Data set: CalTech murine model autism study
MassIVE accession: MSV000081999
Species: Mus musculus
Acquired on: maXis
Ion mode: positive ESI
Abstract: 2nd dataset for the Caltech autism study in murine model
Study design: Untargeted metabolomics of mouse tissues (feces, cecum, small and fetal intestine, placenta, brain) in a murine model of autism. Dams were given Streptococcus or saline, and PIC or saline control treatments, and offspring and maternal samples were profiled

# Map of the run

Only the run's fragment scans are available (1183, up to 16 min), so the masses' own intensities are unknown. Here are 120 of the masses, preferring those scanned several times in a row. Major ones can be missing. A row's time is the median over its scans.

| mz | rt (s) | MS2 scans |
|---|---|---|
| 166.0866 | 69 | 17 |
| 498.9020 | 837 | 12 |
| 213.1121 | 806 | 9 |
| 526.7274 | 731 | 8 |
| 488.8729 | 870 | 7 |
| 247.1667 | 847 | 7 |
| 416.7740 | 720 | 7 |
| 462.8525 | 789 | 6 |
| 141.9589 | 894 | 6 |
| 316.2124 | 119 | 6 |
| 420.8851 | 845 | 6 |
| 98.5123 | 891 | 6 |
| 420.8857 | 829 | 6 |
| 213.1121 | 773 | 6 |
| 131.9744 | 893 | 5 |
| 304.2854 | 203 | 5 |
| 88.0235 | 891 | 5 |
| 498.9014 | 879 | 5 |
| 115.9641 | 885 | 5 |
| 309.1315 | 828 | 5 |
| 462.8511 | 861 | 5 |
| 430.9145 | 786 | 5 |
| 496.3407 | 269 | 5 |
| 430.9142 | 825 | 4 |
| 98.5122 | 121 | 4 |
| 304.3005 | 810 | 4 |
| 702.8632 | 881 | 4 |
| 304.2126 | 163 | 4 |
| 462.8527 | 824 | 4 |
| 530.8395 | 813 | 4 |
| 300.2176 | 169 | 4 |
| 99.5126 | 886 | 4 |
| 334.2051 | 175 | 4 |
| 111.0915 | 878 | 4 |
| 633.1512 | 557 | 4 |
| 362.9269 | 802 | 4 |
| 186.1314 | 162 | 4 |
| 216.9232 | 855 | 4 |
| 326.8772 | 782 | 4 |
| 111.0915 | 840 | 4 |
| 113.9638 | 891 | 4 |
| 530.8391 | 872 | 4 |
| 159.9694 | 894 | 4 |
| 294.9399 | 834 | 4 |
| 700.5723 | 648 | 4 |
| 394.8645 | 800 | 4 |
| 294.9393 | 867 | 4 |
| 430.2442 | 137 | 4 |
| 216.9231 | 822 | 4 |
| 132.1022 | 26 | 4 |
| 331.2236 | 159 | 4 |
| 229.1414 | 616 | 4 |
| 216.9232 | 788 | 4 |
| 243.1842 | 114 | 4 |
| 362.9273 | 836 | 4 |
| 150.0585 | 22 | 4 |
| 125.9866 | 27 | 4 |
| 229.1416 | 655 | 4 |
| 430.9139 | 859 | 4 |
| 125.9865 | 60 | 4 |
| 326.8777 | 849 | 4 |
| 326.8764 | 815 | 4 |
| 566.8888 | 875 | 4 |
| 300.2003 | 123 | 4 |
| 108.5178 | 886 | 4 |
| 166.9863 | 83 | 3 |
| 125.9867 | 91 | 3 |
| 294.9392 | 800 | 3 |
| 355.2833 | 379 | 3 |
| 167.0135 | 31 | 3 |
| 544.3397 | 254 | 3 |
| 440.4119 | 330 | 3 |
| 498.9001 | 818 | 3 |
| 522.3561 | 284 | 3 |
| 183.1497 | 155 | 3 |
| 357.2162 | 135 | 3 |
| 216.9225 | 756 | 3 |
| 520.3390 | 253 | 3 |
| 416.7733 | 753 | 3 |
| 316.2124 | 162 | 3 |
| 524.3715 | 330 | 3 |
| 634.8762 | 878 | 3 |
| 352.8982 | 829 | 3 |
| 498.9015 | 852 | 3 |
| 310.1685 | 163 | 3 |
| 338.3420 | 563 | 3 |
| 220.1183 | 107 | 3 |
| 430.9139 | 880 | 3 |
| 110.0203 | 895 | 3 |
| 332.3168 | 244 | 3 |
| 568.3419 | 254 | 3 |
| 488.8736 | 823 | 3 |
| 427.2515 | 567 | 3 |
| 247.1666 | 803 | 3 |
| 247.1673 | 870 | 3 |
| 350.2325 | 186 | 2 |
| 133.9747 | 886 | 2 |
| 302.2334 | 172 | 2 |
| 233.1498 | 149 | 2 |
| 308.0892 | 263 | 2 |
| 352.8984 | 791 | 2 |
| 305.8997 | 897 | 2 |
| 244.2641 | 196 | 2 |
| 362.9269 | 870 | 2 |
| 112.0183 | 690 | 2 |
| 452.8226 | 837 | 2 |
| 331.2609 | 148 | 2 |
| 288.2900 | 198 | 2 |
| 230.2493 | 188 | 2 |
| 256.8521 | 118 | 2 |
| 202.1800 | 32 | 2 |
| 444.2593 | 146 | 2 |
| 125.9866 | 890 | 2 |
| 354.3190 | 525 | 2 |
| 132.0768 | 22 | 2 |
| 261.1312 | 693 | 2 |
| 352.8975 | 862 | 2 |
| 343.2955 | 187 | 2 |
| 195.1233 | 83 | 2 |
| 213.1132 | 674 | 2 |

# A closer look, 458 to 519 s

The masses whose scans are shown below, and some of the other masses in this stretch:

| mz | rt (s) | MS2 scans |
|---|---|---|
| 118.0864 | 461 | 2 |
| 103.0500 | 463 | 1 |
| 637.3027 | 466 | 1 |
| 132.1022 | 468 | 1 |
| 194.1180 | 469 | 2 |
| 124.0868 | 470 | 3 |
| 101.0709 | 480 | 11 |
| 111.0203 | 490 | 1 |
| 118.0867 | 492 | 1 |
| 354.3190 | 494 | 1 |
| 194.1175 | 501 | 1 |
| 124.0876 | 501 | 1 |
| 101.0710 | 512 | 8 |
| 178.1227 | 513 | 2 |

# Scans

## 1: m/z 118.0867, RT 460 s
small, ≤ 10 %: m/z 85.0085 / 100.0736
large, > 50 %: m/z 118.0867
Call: Tentative composition C5H12NO2+. A better scan would help confirm this.

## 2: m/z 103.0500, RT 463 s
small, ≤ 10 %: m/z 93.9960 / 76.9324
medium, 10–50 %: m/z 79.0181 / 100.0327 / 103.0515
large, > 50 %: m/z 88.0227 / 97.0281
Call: Tentative composition C3H7N2O2+. A better scan would help confirm this. Much of the strong signal is not assigned to this ion.

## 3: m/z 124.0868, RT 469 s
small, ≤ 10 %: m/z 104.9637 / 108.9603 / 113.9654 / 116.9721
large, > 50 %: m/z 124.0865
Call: Tentative composition C6H10N3+.

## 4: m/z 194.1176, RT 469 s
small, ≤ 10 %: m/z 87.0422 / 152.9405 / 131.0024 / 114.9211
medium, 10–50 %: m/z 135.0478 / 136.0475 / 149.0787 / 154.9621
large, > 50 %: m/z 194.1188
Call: Tentative composition C11H16NO2+.

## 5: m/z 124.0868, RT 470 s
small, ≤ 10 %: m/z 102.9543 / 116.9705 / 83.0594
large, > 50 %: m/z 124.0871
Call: Tentative composition C6H10N3+.

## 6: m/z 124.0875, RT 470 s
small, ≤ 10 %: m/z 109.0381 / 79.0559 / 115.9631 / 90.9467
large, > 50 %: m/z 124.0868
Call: Tentative composition C6H10N3+.

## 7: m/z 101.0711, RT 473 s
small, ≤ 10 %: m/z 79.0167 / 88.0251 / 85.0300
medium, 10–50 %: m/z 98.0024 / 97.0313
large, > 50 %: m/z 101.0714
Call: C4H9N2O+; most likely C4H8N2O as [M+H]+. No structure assigned.

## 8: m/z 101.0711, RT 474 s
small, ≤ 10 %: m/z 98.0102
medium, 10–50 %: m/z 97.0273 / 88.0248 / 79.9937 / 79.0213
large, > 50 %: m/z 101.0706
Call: Tentative composition C4H9N2O+. A better scan would help confirm this.

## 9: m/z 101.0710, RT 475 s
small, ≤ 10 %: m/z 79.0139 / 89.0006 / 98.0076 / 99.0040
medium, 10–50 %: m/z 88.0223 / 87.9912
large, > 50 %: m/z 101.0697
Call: The ion is C4H9N2O+. A better scan would help confirm this.

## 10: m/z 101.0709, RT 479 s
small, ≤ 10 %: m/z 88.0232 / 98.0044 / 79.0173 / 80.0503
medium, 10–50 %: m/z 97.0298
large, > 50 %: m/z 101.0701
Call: Tentative composition C4H9N2O+. A better scan would help confirm this.

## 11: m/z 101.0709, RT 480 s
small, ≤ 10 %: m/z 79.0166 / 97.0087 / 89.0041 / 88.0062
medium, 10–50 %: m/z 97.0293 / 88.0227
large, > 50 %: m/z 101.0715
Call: C4H9N2O+; most likely C4H8N2O as [M+H]+. No structure assigned.

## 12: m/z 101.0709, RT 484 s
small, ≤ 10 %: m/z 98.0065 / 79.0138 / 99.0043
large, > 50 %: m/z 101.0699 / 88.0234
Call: C4H9N2O+; most likely C4H8N2O as [M+H]+. No structure assigned.

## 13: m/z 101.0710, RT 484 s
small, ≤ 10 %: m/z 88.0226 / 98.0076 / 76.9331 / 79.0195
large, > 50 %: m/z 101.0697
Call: C4H9N2O+; most likely C4H8N2O as [M+H]+. No structure assigned.

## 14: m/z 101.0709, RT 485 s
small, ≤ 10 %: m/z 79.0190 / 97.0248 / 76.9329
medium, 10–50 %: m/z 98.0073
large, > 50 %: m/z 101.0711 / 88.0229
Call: C4H9N2O+; most likely C4H8N2O as [M+H]+. No structure assigned.

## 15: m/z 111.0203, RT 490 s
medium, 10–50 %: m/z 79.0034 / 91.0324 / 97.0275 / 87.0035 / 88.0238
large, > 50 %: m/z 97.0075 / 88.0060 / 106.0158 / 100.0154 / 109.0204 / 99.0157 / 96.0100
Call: Tentative composition C2H8O3P+. Much of the strong signal is not assigned to this ion.

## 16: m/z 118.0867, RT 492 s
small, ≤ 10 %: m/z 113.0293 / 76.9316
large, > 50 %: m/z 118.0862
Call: Tentative composition C5H12NO2+.

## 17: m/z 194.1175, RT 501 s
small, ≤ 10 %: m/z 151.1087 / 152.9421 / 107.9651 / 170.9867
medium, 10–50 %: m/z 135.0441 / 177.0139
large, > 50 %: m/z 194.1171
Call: Tentative composition C11H16NO2+.

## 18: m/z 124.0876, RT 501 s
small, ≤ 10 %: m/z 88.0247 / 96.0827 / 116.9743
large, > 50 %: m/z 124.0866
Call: Tentative composition C6H10N3+. A better scan would help confirm this.

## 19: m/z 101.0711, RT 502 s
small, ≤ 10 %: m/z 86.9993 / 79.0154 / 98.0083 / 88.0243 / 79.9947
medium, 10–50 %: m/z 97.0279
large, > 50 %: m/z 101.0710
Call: Tentative composition C4H9N2O+. A better scan would help confirm this.

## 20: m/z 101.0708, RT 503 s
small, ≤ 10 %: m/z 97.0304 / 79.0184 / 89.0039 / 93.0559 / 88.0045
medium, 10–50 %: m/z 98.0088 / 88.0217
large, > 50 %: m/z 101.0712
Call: Tentative composition C4H9N2O+. A better scan would help confirm this.

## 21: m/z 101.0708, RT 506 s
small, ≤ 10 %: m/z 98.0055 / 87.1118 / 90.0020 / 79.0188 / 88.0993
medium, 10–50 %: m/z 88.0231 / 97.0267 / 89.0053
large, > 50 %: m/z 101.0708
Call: C4H9N2O+; most likely C4H8N2O as [M+H]+. No structure assigned.

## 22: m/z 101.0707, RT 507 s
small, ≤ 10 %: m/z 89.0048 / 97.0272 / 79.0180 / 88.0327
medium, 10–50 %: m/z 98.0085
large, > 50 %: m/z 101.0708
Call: C4H9N2O+; most likely C4H8N2O as [M+H]+. No structure assigned.

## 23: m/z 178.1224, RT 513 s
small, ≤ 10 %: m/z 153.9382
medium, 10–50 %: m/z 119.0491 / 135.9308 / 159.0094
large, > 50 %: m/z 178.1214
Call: The ion is C11H16NO+.

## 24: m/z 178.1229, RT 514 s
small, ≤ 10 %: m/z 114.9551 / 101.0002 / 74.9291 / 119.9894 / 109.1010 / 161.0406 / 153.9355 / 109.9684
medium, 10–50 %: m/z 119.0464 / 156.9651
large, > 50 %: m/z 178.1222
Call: The ion is C11H16NO+. A better scan would help confirm this.

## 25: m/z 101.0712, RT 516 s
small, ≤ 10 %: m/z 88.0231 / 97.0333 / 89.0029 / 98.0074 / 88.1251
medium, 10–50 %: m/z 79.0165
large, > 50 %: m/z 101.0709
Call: Tentative composition C4H9N2O+. A better scan would help confirm this.

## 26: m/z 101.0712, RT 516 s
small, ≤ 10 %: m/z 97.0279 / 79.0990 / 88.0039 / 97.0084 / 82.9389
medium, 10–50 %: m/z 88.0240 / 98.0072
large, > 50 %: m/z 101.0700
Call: Tentative composition C4H9N2O+.

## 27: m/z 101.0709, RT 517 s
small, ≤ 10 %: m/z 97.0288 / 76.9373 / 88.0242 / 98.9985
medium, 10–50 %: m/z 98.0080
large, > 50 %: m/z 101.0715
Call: C4H9N2O+; most likely C4H8N2O as [M+H]+. No structure assigned.

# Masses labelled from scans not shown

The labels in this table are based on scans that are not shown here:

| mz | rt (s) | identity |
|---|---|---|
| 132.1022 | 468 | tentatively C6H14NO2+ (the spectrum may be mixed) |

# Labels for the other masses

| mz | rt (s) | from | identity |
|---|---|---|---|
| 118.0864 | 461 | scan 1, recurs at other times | tentatively C5H12NO2+ (perhaps background, or a peak's tail) |
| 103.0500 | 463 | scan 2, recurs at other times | tentatively C3H7N2O2+ (the spectrum may be mixed) (perhaps background, or a peak's tail) |
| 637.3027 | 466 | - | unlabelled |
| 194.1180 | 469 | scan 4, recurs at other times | tentatively C11H16NO2+ (perhaps background, or a peak's tail) |
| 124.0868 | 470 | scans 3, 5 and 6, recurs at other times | tentatively C6H10N3+ (perhaps background, or a peak's tail) |
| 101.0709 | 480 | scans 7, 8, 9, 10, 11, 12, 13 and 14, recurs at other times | probably C4H8N2O [M+H]+ (perhaps background, or a peak's tail) |
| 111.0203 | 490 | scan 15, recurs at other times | tentatively C2H8O3P+ (the spectrum may be mixed) (perhaps background, or a peak's tail) |
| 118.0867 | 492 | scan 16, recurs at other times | tentatively C5H12NO2+ (perhaps background, or a peak's tail) |
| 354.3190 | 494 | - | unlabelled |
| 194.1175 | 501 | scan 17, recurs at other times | tentatively C11H16NO2+ (perhaps background, or a peak's tail) |
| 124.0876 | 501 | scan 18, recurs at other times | tentatively C6H10N3+ (perhaps background, or a peak's tail) |
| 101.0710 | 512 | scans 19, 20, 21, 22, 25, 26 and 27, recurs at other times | probably C4H8N2O [M+H]+ (perhaps background, or a peak's tail) |
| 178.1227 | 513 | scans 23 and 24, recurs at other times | probably C11H16NO+ (perhaps background, or a peak's tail) |